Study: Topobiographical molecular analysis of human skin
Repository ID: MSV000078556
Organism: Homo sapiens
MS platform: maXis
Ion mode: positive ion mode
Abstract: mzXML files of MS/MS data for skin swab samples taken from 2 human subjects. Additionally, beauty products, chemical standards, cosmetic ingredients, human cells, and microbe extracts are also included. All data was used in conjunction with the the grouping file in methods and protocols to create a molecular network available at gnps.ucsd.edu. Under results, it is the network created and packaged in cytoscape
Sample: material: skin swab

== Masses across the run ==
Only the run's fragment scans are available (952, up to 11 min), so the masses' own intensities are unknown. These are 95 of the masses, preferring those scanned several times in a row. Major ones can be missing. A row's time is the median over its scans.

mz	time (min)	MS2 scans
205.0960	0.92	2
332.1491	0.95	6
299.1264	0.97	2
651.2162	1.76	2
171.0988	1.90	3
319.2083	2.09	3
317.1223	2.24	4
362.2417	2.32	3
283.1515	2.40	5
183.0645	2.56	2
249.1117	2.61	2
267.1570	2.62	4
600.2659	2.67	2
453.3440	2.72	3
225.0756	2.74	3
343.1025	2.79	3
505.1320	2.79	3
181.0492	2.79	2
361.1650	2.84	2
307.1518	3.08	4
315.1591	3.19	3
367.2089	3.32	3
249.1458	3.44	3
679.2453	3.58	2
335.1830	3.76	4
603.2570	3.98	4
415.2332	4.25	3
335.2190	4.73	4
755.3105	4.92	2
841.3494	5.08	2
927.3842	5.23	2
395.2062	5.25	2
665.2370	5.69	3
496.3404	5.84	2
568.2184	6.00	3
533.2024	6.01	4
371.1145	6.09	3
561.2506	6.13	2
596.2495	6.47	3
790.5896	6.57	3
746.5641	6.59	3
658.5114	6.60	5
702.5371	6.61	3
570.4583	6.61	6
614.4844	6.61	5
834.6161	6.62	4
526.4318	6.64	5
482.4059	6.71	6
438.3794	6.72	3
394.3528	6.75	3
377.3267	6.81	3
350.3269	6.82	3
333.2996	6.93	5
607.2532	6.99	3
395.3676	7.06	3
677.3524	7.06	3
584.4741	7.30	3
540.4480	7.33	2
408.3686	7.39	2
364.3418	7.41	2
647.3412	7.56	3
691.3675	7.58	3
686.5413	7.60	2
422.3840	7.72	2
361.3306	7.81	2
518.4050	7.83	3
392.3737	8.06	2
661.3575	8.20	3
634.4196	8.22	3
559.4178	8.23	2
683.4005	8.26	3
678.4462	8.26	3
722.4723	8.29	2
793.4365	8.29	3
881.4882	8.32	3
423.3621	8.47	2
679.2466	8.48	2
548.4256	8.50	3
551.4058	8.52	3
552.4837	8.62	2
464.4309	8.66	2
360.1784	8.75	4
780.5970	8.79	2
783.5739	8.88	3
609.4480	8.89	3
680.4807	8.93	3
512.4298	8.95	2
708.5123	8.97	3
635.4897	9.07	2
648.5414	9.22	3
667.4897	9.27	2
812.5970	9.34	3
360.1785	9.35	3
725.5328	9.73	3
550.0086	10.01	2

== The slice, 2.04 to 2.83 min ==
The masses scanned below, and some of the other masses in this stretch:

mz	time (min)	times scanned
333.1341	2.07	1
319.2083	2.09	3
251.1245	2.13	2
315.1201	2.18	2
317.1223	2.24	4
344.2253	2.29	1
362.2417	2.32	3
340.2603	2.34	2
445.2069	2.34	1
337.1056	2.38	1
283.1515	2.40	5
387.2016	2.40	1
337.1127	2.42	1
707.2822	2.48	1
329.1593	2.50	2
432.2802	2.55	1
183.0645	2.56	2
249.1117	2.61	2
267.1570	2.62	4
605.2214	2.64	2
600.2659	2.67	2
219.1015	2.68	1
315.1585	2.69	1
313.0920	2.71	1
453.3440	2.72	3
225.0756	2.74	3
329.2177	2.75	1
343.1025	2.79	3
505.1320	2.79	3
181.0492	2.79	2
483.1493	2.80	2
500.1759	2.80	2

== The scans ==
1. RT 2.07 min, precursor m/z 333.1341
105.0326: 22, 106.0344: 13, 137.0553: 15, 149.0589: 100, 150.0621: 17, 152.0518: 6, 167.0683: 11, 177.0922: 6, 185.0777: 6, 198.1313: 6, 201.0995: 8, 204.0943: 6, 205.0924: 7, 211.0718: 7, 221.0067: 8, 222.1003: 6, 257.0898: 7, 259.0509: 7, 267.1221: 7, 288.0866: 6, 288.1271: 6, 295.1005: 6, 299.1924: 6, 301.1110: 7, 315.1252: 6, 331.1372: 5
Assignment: Ion formula probably C18H21O6+. A better scan would help confirm this. Confidence 0.76.
Assigned peaks: 267.1221: C14H19O5+ loss of C4H2O; 211.0718: C14H11O2+; 185.0777: C9H13O4+; 167.0683: C9H11O3+; 149.0589: C9H9O2+; 105.0326: C7H5O+

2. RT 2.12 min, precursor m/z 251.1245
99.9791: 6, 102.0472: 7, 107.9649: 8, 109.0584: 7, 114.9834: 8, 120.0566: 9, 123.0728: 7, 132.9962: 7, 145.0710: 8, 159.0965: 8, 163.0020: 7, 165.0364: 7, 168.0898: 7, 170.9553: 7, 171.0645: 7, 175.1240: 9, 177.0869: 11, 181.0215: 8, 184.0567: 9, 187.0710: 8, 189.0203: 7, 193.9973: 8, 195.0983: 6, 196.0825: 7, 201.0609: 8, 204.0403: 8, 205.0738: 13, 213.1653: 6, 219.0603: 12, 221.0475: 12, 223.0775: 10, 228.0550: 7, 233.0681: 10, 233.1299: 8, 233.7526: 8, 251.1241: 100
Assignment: Ion formula probably C12H20NaO4+. A better scan would help confirm this.

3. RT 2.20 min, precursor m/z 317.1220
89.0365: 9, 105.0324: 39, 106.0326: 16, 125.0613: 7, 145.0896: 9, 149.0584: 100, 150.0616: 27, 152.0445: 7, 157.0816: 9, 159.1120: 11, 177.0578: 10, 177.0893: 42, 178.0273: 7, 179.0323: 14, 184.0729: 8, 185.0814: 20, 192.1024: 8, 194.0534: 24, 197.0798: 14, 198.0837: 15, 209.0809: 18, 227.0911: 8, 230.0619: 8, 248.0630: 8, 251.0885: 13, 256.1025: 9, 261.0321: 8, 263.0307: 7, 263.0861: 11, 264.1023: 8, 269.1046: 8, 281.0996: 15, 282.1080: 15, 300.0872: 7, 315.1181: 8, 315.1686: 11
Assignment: Likely formula C14H20O8 ([M+H]+, ion C14H21O8+). A better scan would help confirm this. Confidence 0.88.
Assigned peaks: 281.0996: C14H17O6+ loss of 2 H2O; 251.0885: C13H15O5+; 227.0911: C11H15O5+ loss of C3H6O3; 209.0809: C11H13O4+; 197.0798: C10H13O4+; 185.0814: C9H13O4+; 177.0893: C11H13O2+; 149.0584: C9H9O2+; 105.0324: C7H5O+; 89.0365: C7H5+

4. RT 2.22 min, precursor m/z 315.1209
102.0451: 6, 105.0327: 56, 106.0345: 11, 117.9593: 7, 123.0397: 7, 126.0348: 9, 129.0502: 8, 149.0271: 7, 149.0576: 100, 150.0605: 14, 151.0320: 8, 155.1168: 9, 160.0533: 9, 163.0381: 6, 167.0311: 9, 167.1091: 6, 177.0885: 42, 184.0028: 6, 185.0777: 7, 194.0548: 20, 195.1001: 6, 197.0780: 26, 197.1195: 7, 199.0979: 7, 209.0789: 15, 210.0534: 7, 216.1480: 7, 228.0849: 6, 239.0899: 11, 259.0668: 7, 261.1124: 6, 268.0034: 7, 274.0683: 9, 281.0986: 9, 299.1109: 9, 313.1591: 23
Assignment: Tentatively Diethylene glycol dibenzoate, O=C(OCCOCCOC(=O)c1ccccc1)c1ccccc1 (C18H18O5, [M+H]+). A better scan would help confirm this. Confidence 0.68.
Structure candidates for C18H18O5 [M+H]+, most likely first: Diethylene glycol dibenzoate, O=C(OCCOCCOC(=O)c1ccccc1)c1ccccc1 0.68; other 0.32
Assigned peaks: 261.1124: C15H17O4+ loss of C3H2O; 239.0899: C12H15O5+ loss of C6H4; 209.0789: C11H13O4+; 197.0780: C10H13O4+; 195.1001: C11H15O3+; 185.0777: C9H13O4+; 177.0885: C11H13O2+; 167.0311: C8H7O4+; 163.0381: C9H7O3+; 149.0576: C9H9O2+; 105.0327: C7H5O+

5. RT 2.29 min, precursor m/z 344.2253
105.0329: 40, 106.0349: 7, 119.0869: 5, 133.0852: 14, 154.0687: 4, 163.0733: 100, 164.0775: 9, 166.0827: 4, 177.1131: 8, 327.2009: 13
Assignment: Tentatively heptaethylene glycol, OCCOCCOCCOCCOCCOCCOCCO (C14H30O8, [M+NH4]+). Confidence 0.70.
Structure candidates for C14H30O8 [M+NH4]+, most likely first: heptaethylene glycol, OCCOCCOCCOCCOCCOCCOCCO 0.70; other 0.30
Assigned peaks: 327.2009: C14H31O8+ loss of NH3; 163.0733: C10H11O2+; 154.0687: C4H12NO5+; 133.0852: C6H13O3+; 105.0329: C7H5O+

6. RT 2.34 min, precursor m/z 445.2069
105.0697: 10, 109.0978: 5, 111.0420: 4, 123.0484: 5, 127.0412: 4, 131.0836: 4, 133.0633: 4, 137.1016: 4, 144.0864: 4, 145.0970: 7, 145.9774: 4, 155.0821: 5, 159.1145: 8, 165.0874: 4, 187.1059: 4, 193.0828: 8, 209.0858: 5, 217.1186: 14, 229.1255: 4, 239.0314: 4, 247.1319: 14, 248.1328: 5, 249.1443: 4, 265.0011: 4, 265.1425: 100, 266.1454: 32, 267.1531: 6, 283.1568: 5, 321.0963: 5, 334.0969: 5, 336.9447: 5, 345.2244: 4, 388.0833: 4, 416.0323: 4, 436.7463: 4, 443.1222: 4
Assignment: [M+H]+ of C21H32O10; a weak lead is dihydrophaseic acid 4-O-glucoside, CC(C=CC1(O)C2(C)COC1(C)CC(OC1OC(CO)C(O)C(O)C1O)C2)=CC(=O)O or something close to it. Confidence 0.60.
Assigned peaks: 345.2244: C18H33O6+ loss of C3O4; 265.1425: C15H21O4+; 249.1443: C15H21O3+; 247.1319: C15H19O3+; 217.1186: C14H17O2+; 193.0828: C11H13O3+; 159.1145: C12H15+; 133.0633: C9H9O+; 131.0836: C10H11+; 111.0420: C6H7O2+; 105.0697: C8H9+

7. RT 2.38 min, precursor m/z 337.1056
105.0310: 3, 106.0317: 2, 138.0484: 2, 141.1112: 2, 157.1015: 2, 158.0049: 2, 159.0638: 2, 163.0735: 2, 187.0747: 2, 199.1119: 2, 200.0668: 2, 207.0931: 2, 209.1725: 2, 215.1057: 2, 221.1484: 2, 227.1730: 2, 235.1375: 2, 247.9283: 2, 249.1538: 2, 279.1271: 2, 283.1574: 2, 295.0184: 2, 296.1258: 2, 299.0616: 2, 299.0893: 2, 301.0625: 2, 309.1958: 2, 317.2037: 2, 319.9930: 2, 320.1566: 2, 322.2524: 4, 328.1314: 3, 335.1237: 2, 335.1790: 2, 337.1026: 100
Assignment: Ion formula probably C18H18NaO5+. Another ion of the same compound would help confirm this.

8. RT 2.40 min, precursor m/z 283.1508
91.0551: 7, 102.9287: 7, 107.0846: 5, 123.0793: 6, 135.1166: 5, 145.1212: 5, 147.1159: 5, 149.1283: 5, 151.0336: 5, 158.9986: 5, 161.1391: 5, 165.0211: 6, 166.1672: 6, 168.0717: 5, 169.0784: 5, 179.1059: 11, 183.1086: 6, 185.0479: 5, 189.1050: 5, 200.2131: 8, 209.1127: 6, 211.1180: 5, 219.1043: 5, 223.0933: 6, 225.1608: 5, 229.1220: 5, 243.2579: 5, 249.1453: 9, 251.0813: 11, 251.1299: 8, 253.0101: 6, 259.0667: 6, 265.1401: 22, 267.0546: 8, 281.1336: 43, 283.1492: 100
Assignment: Ion formula probably C15H23O5+. A better scan would help confirm this.

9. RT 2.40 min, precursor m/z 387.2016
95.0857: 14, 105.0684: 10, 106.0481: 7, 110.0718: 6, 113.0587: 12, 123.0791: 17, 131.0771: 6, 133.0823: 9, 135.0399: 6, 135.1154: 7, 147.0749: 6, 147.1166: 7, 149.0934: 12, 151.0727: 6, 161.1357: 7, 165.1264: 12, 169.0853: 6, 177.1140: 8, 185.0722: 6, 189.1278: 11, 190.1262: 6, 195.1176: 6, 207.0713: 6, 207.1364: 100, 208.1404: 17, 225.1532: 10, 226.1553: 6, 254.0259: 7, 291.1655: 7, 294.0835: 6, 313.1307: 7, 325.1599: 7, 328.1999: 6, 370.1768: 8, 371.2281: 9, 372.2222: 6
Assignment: Likely formula C19H30O8 ([M+H]+, ion C19H31O8+). Confidence 0.81.
Structure candidates for C19H30O8 [M+H]+, most likely first: Citroside A, CC(=O)C=C=C1C(C)(C)CC(O)CC1(C)OC1OC(CO)C(O)C(O)C1O 0.12; CC(=O)C=CC12OC1(C)CC(OC1OC(CO)C(O)C(O)C1O)CC2(C)C 0.06; Macarangioside D, CC(C=CC1C(CO)=CC(=O)CC1(C)C)OC1OC(CO)C(O)C(O)C1O 0.04; other 0.78
Assigned peaks: 325.1599: C17H25O6+ loss of C2H6O2; 207.1364: C13H19O2+; 195.1176: C15H15+; 189.1278: C13H17O+; 169.0853: C9H13O3+; 165.1264: C11H17O+; 151.0727: C9H11O2+; 149.0934: C10H13O+; 147.1166: C11H15+; 135.1154: C10H15+; 123.0791: C8H11O+; 113.0587: C6H9O2+; 105.0684: C8H9+; 95.0857: C7H11+

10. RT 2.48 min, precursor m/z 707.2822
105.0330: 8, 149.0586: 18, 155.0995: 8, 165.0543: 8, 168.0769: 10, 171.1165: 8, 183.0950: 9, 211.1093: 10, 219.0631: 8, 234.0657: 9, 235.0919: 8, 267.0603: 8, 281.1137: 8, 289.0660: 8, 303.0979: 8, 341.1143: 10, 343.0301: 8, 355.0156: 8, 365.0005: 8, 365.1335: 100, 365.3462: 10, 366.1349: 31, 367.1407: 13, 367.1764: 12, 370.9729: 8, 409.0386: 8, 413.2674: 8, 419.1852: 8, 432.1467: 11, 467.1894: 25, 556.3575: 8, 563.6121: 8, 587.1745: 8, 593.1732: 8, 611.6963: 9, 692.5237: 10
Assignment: Likely formula C20H22O5 ([2M+Na]+, ion C40H44NaO10+). Another ion of the same compound would help confirm this. Confidence 0.71.
Assigned peaks: 593.1732: C33H30NaO9+; 367.1764: C19H27O7+; 267.0603: C14H12NaO4+; 235.0919: C11H16NaO4+; 171.1165: C13H15+; 165.0543: C9H9O3+; 149.0586: C9H9O2+; 105.0330: C7H5O+

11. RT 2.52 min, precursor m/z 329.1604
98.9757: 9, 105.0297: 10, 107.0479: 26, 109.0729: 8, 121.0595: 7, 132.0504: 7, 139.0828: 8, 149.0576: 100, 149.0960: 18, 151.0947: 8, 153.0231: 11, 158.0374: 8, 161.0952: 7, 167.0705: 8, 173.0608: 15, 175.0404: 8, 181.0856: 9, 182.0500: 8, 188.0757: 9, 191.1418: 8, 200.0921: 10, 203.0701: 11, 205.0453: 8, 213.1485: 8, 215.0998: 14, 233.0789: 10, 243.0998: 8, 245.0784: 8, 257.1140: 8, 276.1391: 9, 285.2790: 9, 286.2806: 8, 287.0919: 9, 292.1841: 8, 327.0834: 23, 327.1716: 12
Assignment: Likely formula C16H24O7 ([M+H]+, ion C16H25O7+). A better scan would help confirm this. Confidence 0.72.
Structure candidates for C16H24O7 [M+H]+, most likely first: CC(O)CCc1ccc(OC2OC(CO)C(O)C(O)C2O)cc1 0.10; other 0.90
Assigned peaks: 257.1140: C16H17O3+; 245.0784: C14H13O4+; 243.0998: C15H15O3+; 233.0789: C13H13O4+; 213.1485: C12H21O3+; 191.1418: C13H19O+; 181.0856: C10H13O3+; 167.0705: C9H11O3+; 161.0952: C11H13O+; 151.0947: C6H15O4+; 149.0960: C10H13O+; 149.0576: C9H9O2+; 107.0479: C7H7O+

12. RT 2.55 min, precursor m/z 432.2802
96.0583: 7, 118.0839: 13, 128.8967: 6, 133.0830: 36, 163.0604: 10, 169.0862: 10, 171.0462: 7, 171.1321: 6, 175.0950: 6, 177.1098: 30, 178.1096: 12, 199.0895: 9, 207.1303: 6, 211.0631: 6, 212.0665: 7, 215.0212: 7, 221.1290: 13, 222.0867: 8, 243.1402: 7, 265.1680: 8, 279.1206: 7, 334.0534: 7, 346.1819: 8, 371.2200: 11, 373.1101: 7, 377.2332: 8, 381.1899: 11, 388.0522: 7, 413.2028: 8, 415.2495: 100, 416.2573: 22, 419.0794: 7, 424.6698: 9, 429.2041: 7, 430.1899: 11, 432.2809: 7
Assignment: [M+NH4]+ of C18H38O10, probably Nonaethylene glycol, OCCOCCOCCOCCOCCOCCOCCOCCOCCO. Confidence 0.79. Class: Organooxygen compounds. A better scan would help confirm this.
Structure candidates for C18H38O10 [M+NH4]+, most likely first: Nonaethylene glycol, OCCOCCOCCOCCOCCOCCOCCOCCOCCO 0.79; other 0.21
Assigned peaks: 432.2809: C18H42NO10+ (precursor); 415.2495: C18H39O10+ loss of NH3; 221.1290: C17H17+; 177.1098: C8H17O4+; 175.0950: C8H15O4+; 169.0862: C9H13O3+; 163.0604: C6H11O5+

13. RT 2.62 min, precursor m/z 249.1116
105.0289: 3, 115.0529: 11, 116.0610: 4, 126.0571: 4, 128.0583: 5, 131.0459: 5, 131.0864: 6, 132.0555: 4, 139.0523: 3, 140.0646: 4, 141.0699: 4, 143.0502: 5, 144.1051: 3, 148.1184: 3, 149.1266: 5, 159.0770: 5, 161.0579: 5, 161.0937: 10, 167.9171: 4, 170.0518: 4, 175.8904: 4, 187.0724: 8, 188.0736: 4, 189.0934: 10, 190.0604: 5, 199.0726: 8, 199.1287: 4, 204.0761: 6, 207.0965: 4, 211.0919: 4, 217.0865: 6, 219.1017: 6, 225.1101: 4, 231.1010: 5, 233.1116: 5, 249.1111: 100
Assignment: Ion formula C14H17O4+; adduct and structure open. A better scan would help confirm this.

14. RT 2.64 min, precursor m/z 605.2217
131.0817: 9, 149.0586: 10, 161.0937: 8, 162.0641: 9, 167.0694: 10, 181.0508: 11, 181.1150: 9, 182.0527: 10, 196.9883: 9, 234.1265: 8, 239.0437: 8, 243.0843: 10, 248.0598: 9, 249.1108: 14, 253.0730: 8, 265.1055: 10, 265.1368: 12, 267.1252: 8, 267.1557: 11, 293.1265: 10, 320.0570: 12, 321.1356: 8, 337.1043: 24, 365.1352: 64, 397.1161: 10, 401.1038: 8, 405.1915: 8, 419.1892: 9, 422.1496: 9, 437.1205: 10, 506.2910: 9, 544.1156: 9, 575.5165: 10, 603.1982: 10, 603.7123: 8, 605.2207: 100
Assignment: [M+Na]+ of C28H38O13; a weak lead is Lyoniresinol 9'-glucoside, COc1cc(C2c3c(cc(OC)c(O)c3OC)CC(CO)C2COC2OC(CO)C(O)C(O)C2O)cc(OC)c1O or something close to it. A better scan would help confirm this. Confidence 0.53.
Assigned peaks: 605.2207: C28H38NaO13+ (precursor); 437.1205: C15H26NaO13+; 365.1352: C20H22NaO5+; 337.1043: C18H18NaO5+; 265.1368: C13H22NaO4+; 167.0694: C9H11O3+; 149.0586: C9H9O2+

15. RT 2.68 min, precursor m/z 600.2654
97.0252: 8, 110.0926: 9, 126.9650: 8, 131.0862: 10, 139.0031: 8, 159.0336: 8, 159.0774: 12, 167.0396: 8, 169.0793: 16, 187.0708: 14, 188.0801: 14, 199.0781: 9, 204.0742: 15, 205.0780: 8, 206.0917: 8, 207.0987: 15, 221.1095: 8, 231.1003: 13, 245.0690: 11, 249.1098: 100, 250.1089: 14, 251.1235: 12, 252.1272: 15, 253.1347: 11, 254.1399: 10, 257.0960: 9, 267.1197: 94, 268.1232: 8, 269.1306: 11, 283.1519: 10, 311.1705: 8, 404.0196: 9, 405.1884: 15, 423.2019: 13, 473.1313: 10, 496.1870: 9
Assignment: Elutes with scan 14, and the two masses fit one molecule, C28H38O13, as [M+Na]+ there and [M+NH4]+ here. Likely Lyoniresinol 9'-glucoside, COc1cc(C2c3c(cc(OC)c(O)c3OC)CC(CO)C2COC2OC(CO)C(O)C(O)C2O)cc(OC)c1O or a close isomer (C28H38O13, [M+NH4]+). Confidence 0.90. Class: Lignan glycosides.
Structure candidates for C28H38O13 [M+NH4]+, most likely first: Lyoniresinol 9'-glucoside, COc1cc(C2c3c(cc(OC)c(O)c3OC)CC(CO)C2COC2OC(CO)C(O)C(O)C2O)cc(OC)c1O 0.25; COc1cc(C2c3c(cc(OC)c(OC)c3O)CC(CO)C2COC2OC(CO)C(O)C(O)C2O)cc(OC)c1O 0.13; Lyoniresinol 9-glucoside, COc1cc(C2c3c(cc(OC)c(O)c3OC)CC(COC3OC(CO)C(O)C(O)C3O)C2CO)cc(OC)c1O 0.11; COc1cc(C2c3c(cc(OC)c(OC)c3O)CC(COC3OC(CO)C(O)C(O)C3O)C2CO)cc(O)c1OC 0.10; other 0.41
Assigned peaks: 473.1313: C20H25O13+; 405.1884: C22H29O7+; 311.1705: C13H27O8+; 283.1519: C15H23O5+; 269.1306: C21H17+; 267.1197: C14H19O5+; 257.0960: C19H13O+; 254.1399: C13H20NO4+; 251.1235: C14H19O4+; 250.1089: C13H16NO4+; 249.1098: C14H17O4+; 231.1003: C14H15O3+; 207.0987: C12H15O3+; 199.0781: C6H15O7+; 131.0862: C10H11+

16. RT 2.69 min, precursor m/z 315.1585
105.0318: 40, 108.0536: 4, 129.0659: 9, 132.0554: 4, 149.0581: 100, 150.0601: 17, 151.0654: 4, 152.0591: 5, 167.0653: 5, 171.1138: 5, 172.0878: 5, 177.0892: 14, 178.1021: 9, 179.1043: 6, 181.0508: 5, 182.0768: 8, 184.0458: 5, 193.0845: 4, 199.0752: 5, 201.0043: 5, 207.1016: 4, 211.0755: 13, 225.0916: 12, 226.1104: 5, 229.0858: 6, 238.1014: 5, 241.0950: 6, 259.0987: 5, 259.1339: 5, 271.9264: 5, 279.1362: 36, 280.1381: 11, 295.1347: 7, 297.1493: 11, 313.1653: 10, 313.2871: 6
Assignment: Ion formula probably C19H23O4+. Confidence 0.82.
Assigned peaks: 297.1493: C19H21O3+ loss of H2O; 279.1362: C19H19O2+ loss of 2 H2O; 259.1339: C16H19O3+ loss of C3H4O; 229.0858: C14H13O3+ loss of C5H10O; 225.0916: C15H13O2+ loss of C4H10O2; 211.0755: C14H11O2+; 207.1016: C12H15O3+; 199.0752: C13H11O2+; 193.0845: C11H13O3+; 179.1043: C11H15O2+; 177.0892: C11H13O2+; 149.0581: C9H9O2+; 105.0318: C7H5O+

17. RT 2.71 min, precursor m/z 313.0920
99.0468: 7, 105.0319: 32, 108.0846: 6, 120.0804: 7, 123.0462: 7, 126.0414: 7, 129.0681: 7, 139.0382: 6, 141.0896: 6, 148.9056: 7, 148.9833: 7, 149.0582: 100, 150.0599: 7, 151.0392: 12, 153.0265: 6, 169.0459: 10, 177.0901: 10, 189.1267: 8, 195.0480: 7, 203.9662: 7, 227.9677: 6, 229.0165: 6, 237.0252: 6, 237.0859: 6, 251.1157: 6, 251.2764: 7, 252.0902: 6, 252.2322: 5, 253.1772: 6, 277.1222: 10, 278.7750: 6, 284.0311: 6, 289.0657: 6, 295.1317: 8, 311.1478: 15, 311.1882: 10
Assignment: Ion formula probably C14H17O8+. A better scan would help confirm this. Confidence 0.79.
Assigned peaks: 195.0480: C6H11O7+; 177.0901: C11H13O2+; 151.0392: C8H7O3+; 149.0582: C9H9O2+; 141.0896: C8H13O2+; 139.0382: C7H7O3+; 129.0681: C10H9+; 105.0319: C7H5O+

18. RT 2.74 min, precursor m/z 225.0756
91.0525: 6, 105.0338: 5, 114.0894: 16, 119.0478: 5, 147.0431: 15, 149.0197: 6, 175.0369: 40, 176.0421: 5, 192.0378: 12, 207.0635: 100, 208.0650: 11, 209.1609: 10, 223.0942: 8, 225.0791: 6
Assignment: Ion formula C11H13O5+; adduct and structure open. A better scan would help confirm this. Confidence 0.95.
Structure candidates for C11H12O5 [M+H]+, most likely first: Sinapic acid, COc1cc(C=CC(=O)O)cc(OC)c1O 0.09; 3-(3-hydroxy-4,5-dimethoxyphenyl)prop-2-enoic acid, COc1cc(C=CC(=O)O)cc(O)c1OC 0.04; other 0.87
Assigned peaks: 207.0635: C11H11O4+ loss of H2O; 175.0369: C10H7O3+; 147.0431: C9H7O2+ loss of C2H6O3; 119.0478: C8H7O+; 105.0338: C7H5O+; 91.0525: C7H7+

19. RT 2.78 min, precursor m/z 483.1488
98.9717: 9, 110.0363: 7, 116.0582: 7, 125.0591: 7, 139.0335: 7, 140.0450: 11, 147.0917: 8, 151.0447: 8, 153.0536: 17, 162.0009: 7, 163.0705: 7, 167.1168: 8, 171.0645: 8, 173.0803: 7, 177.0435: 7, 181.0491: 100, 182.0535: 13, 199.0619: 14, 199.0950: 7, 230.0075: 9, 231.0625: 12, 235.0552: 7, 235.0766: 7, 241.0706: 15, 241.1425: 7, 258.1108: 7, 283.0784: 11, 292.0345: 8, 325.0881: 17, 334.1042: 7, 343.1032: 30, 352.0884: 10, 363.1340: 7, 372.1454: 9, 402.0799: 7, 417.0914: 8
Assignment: Ion formula probably C22H27O12+. Another ion of the same compound would help confirm this. Confidence 0.83.
Assigned peaks: 343.1032: C15H19O9+; 325.0881: C15H17O8+; 283.0784: C13H15O7+; 241.1425: C13H21O4+; 241.0706: C11H13O6+; 235.0766: C16H11O2+; 231.0625: C13H11O4+; 199.0950: C10H15O4+; 181.0491: C9H9O4+; 173.0803: C8H13O4+; 171.0645: C8H11O4+; 153.0536: C8H9O3+; 125.0591: C7H9O2+

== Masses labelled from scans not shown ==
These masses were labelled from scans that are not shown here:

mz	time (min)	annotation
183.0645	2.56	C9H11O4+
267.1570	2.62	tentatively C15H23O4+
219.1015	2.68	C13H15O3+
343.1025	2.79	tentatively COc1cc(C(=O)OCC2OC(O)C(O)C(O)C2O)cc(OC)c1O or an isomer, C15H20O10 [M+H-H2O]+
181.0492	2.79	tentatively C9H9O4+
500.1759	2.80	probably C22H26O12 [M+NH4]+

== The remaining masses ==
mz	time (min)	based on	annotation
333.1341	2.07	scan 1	tentatively C18H21O6+
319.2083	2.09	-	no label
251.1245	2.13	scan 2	tentatively C12H20NaO4+
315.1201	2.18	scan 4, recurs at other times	tentatively Diethylene glycol dibenzoate, C18H18O5 [M+H]+, usually a lab contaminant (perhaps background, or a peak's tail)
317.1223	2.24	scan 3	probably C14H20O8 [M+H]+
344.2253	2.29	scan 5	tentatively heptaethylene glycol, C14H30O8 [M+NH4]+, usually a lab contaminant
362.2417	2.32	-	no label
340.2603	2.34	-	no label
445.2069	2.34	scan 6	tentatively dihydrophaseic acid 4-O-glucoside or an isomer, C21H32O10 [M+H]+
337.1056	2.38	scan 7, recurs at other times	tentatively C18H18NaO5+ (perhaps background, or a peak's tail)
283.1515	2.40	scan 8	tentatively C15H23O5+
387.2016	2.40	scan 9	probably C19H30O8 [M+H]+
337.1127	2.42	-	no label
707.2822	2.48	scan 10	probably C20H22O5 [2M+Na]+
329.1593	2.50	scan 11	probably C16H24O7 [M+H]+
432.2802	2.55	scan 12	likely Nonaethylene glycol, C18H38O10 [M+NH4]+, usually a lab contaminant
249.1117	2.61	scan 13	probably C14H17O4+
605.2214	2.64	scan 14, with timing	probably [M+Na]+ of the molecule that gives 600.2659 (likely Lyoniresinol 9'-glucoside or an isomer)
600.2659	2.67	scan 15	likely Lyoniresinol 9'-glucoside or an isomer, C28H38O13 [M+NH4]+
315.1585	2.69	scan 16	tentatively C19H23O4+
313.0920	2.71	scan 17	tentatively C14H17O8+
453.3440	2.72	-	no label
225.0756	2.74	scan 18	probably C11H13O5+
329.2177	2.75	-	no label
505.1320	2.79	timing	probably [M+Na]+ of the molecule that gives 500.1759 (C22H26O12)
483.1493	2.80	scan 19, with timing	probably [M+H]+ of the molecule that gives 500.1759 (C22H26O12)

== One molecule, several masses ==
- At 2.67 min, 2 masses probably come from one molecule, likely Lyoniresinol 9'-glucoside or an isomer (C28H38O13): 600.2659 [M+NH4]+ and 605.2214 [M+Na]+.
- At 2.80 min, 3 masses probably come from one molecule, C22H26O12: 500.1759 [M+NH4]+, 483.1493 [M+H]+ and 505.1320 [M+Na]+.